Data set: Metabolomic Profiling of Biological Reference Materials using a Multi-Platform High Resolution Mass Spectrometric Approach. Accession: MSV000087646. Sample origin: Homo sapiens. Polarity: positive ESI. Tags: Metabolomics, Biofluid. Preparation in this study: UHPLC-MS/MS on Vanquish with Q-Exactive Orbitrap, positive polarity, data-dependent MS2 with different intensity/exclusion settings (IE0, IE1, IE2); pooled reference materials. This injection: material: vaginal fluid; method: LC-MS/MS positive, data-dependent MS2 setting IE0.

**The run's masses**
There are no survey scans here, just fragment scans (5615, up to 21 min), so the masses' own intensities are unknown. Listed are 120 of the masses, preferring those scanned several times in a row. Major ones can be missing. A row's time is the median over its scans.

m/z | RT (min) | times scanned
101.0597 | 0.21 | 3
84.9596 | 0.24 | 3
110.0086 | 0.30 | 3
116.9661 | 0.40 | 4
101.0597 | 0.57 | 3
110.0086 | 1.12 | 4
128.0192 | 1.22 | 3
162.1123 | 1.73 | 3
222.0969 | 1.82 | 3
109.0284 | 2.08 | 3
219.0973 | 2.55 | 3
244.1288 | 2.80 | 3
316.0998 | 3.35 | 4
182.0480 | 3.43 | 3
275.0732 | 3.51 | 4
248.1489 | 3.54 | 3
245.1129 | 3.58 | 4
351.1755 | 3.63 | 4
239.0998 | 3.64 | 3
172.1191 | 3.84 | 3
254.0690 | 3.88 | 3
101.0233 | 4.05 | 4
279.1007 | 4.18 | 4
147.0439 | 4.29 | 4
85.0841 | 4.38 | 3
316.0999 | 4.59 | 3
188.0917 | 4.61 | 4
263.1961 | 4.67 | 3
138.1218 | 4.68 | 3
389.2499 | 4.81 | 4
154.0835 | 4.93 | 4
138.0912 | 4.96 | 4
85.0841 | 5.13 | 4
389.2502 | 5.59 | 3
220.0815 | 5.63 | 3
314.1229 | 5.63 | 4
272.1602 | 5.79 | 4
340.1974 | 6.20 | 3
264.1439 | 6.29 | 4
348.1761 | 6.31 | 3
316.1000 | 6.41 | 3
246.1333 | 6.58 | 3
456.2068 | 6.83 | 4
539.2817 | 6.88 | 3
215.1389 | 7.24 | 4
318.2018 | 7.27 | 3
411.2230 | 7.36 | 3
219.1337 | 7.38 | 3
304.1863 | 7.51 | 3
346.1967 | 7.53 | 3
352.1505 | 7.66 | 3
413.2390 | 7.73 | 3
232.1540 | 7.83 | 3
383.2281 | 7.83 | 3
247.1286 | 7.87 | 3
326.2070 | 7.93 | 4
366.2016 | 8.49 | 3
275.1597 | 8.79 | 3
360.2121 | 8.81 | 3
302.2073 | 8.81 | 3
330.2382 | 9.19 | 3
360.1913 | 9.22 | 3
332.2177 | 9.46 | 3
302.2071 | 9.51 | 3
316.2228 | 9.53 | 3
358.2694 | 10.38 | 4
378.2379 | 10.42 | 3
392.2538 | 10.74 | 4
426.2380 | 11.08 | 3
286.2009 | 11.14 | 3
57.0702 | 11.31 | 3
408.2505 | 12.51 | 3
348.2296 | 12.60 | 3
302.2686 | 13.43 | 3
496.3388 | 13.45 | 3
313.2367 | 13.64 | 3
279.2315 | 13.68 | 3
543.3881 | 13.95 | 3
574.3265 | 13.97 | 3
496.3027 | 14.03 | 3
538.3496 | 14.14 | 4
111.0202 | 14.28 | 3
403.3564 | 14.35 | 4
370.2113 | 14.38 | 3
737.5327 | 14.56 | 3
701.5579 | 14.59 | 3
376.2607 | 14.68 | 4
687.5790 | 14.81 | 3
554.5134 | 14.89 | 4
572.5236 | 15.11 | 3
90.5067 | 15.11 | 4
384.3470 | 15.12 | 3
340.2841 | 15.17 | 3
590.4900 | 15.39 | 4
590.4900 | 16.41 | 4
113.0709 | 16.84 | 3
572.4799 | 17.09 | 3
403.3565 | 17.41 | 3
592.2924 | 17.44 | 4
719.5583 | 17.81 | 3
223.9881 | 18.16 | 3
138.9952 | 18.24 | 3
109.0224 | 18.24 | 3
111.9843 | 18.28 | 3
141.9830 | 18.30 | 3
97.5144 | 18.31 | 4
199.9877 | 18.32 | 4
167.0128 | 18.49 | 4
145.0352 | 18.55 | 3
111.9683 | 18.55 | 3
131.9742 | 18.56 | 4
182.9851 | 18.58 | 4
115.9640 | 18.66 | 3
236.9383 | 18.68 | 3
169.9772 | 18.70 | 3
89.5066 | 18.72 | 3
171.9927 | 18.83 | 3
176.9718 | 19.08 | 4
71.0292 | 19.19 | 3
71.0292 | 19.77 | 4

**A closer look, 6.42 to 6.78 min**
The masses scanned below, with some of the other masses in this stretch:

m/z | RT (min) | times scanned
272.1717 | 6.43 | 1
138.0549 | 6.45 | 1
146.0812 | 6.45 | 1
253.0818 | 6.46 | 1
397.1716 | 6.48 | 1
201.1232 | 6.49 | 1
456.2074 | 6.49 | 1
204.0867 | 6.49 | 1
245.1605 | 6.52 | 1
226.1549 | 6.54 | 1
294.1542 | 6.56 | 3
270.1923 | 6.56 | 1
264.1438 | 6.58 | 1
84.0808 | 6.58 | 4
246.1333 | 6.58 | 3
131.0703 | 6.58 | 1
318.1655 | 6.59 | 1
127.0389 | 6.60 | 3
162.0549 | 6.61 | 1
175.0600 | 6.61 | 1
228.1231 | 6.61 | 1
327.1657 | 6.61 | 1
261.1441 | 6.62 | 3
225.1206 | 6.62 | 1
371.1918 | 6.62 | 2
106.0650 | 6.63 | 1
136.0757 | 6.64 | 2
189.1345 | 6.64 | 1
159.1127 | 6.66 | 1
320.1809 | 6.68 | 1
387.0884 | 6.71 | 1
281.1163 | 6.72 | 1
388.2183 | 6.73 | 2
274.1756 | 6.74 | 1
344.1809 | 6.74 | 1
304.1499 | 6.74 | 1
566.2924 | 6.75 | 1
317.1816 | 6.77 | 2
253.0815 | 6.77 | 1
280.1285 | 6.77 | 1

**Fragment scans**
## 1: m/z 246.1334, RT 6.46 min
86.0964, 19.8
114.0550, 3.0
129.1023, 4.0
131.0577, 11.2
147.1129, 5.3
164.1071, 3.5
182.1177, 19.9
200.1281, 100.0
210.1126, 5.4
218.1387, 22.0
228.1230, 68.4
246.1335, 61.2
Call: Fragments: 228.1230 C11H18NO4+, 218.1387 C10H20NO4+, 200.1281 C10H18NO3+. The ion is C11H20NO5+. Confidence 1.00.

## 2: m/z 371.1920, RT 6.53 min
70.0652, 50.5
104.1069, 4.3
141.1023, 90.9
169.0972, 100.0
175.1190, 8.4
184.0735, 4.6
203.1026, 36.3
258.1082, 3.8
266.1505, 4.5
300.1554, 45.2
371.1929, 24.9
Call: Fragment formulas: 300.1554 C13H22N3O5+, 169.0972 C8H13N2O2+, 141.1023 C7H13N2O+, 70.0652 C4H8N+. Ion C16H27N4O6+, likely [M+H]+ of C16H26N4O6; structure open. Confidence 1.00.
Possible structures for C16H26N4O6 [M+H]+ (probability): CC(N)C(=O)N1CCCC1C(=O)N1CCCC1C(=O)NC(CO)C(=O)O (in silico) (0.24); other (0.76)

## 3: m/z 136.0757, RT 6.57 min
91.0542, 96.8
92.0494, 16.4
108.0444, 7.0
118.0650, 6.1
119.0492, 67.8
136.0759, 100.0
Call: Assigned ions: 119.0492 C8H7O+, 92.0494 C6H6N+, 91.0542 C7H7+. The ion is C8H10NO+. Possibly formed in the source. Confidence 1.00.

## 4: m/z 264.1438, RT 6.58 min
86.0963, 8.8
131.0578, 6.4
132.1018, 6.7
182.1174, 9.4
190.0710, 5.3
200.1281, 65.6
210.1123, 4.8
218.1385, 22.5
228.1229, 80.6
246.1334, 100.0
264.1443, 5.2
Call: Fragment formulas: 246.1334 C11H20NO5+, 228.1229 C11H18NO4+. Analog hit: a known compound | CC(C)CC(NC(C=O)C(O)C(O)C(O)CO)C(=O)O | [M+H]+ | delta -30.0106 | -CH2O. Formula C11H21NO6, [M+H]+. The scaffold is a hypothesis.

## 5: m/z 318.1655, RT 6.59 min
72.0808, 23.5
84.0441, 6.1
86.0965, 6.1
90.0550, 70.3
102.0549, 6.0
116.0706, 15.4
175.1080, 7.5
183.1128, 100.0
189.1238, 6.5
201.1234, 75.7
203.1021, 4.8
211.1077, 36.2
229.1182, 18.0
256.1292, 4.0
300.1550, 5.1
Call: Peaks explained: 201.1234 C9H17N2O3+, 183.1128 C9H15N2O2+, 90.0550 C3H8NO2+. [M+H]+ of C13H23N3O6; a weak lead is Glu-Val-Ala, CC(NC(=O)C(NC(=O)C(N)CCC(=O)O)C(C)C)C(=O)O or something close to it. Confidence 0.51.
Possible structures for C13H23N3O6 [M+H]+ (probability): Glu-Val-Ala, CC(NC(=O)C(NC(=O)C(N)CCC(=O)O)C(C)C)C(=O)O (0.24); other (0.76)

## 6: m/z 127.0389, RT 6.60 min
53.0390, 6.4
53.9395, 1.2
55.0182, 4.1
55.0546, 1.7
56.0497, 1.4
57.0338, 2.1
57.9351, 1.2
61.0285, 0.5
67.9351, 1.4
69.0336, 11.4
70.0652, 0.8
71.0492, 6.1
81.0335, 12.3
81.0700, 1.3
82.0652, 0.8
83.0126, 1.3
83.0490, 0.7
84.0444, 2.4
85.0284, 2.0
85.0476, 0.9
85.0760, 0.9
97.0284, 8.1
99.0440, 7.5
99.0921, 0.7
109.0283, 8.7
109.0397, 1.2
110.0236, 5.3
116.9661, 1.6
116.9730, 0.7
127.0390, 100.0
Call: Fragment formulas: 109.0283 C6H5O2+, 99.0440 C5H7O2+, 97.0284 C5H5O2+, 81.0335 C5H5O+, 69.0336 C4H5O+, 53.0390 C4H5+. The ion is C6H7O3+. Confidence 1.00.

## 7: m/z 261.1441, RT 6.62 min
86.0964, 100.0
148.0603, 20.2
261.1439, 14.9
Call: Marker ions: 86.0964 leucine/isoleucine immonium. [M+H]+ of Leu-Glu (C11H20N2O5); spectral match. CC(C)CC(N)C(=O)NC(CCC(=O)O)C(=O)O Ambiguous: Isoleucylglutamate (CCC(C)C(N)C(=O)NC(CCC(=O)O)C(=O)O) fits too.

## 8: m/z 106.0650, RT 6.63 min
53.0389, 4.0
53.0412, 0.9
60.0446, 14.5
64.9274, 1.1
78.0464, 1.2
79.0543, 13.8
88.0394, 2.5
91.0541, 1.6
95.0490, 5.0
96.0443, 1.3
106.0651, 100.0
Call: Assigned ions: 79.0543 C6H7+, 53.0389 C4H5+. Ion formula probably C7H8N+.

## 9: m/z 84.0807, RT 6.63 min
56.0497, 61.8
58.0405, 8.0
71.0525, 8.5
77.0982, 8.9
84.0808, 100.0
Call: The ion is C5H10N+. Possibly formed in the source. Confidence 1.00.

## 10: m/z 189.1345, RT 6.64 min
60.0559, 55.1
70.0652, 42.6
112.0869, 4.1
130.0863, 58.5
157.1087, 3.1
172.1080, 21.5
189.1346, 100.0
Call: Neutral losses: H3N (ammonia) to 172.1080. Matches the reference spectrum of Arginine methyl ester. Formula C7H16N4O2, ion [M+H]+, structure O=C(OC)C(N)CCCNC(=N)N.

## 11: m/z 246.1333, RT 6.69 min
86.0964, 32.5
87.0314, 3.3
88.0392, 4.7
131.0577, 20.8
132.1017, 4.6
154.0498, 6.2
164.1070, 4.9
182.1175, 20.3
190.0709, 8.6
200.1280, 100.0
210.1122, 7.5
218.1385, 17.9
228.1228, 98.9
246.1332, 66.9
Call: Appears at about the same time as scan 4, and the two masses fit one molecule, C11H21NO6, as [M+H]+ there and [M+H-H2O]+ here. The ion is then C11H20NO5+.

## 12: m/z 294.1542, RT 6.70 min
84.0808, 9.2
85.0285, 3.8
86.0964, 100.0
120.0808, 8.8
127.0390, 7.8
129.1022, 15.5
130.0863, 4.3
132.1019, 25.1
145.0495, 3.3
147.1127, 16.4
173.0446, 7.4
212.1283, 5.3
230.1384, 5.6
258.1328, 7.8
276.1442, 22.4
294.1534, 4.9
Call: Assigned product ions: 276.1442 C12H22NO6+, 132.1019 C6H14NO2+, 86.0964 C5H12N+. The ion is C12H24NO7+. Confidence 1.00.

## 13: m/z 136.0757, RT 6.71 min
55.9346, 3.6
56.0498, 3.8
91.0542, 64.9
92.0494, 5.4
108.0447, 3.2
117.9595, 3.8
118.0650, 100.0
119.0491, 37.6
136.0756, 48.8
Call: Assigned product ions: 119.0491 C8H7O+, 118.0650 C8H8N+, 91.0542 C7H7+. The ion is C8H10NO+. Possibly formed in the source. Confidence 1.00.

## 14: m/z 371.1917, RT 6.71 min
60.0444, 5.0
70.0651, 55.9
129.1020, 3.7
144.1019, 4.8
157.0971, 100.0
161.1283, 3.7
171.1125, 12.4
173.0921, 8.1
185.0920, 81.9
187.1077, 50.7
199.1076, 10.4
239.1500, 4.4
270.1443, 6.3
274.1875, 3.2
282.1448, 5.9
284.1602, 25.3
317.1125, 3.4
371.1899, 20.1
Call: Assigned ions: 187.1077 C8H15N2O3+, 185.0920 C8H13N2O3+, 157.0971 C7H13N2O2+, 70.0651 C4H8N+. Ion C16H27N4O6+, likely [M+H]+ of C16H26N4O6; structure open. Confidence 1.00.
Possible structures for C16H26N4O6 [M+H]+ (probability): CC(NC(=O)C1CCCN1C(=O)C1CCCN1C(=O)C(N)CO)C(=O)O (in silico) (0.20); other (0.80)

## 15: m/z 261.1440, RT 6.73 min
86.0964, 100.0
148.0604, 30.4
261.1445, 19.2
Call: Fragment formulas: 148.0604 C5H10NO4+, 86.0964 C5H12N+. [M+H]+ of C11H20N2O5; probably Leu-Glu, CC(C)CC(N)C(=O)NC(CCC(=O)O)C(=O)O or a near isomer. Confidence 0.88.

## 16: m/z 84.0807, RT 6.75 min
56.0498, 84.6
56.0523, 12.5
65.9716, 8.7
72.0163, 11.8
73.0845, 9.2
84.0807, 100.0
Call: The ion is C5H10N+. Possibly formed in the source. Confidence 1.00.

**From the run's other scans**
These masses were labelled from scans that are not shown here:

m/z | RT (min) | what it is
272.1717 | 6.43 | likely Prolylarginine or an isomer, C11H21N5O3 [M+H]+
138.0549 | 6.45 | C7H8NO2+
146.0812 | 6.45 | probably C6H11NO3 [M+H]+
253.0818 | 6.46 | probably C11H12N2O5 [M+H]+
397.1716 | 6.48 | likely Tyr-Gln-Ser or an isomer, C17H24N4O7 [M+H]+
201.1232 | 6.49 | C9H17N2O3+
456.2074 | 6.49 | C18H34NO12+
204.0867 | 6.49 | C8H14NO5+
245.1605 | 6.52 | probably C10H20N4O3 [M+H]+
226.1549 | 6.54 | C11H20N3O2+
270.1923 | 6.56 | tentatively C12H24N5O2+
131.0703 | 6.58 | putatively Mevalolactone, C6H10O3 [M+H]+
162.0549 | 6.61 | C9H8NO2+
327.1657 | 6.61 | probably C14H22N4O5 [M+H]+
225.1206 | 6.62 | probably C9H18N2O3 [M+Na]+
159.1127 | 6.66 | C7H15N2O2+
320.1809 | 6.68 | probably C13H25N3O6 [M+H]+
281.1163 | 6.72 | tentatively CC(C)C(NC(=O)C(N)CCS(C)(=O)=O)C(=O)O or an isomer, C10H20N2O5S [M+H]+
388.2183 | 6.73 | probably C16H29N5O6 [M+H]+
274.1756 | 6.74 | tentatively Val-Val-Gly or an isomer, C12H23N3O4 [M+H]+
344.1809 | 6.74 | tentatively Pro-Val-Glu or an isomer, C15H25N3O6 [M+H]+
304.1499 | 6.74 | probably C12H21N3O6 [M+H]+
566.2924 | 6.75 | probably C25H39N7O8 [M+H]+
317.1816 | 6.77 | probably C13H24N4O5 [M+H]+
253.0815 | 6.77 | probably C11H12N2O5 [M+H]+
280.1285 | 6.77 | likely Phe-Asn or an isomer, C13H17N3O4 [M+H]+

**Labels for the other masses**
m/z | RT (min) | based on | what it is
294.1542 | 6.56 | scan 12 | C12H24NO7+
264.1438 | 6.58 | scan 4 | probably C11H21NO6 [M+H]+
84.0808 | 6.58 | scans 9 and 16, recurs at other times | C5H10N+ (perhaps background, or a peak's tail)
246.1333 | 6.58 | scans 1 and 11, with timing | probably [M+H-H2O]+ of the molecule that gives 264.1438 (C11H21NO6)
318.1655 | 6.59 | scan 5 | tentatively Glu-Val-Ala or an isomer, C13H23N3O6 [M+H]+
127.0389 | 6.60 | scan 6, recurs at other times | C6H7O3+ (perhaps background, or a peak's tail)
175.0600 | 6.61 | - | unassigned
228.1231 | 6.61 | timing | probably [M+H-2H2O]+ of the molecule that gives 264.1438 (C11H21NO6)
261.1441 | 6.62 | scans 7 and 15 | putatively Leu-Glu or an isomer, C11H20N2O5 [M+H]+
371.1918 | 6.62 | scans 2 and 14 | probably C16H26N4O6 [M+H]+
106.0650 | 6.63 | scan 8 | tentatively C7H8N+
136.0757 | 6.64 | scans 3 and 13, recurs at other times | C8H10NO+ (perhaps background, or a peak's tail)
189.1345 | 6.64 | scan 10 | putatively Arginine methyl ester, C7H16N4O2 [M+H]+
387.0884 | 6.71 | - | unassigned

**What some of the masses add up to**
- At 6.58 min, 3 masses probably come from one molecule, C11H21NO6: 264.1438 [M+H]+, 246.1333 [M+H-H2O]+ and 228.1231 [M+H-2H2O]+.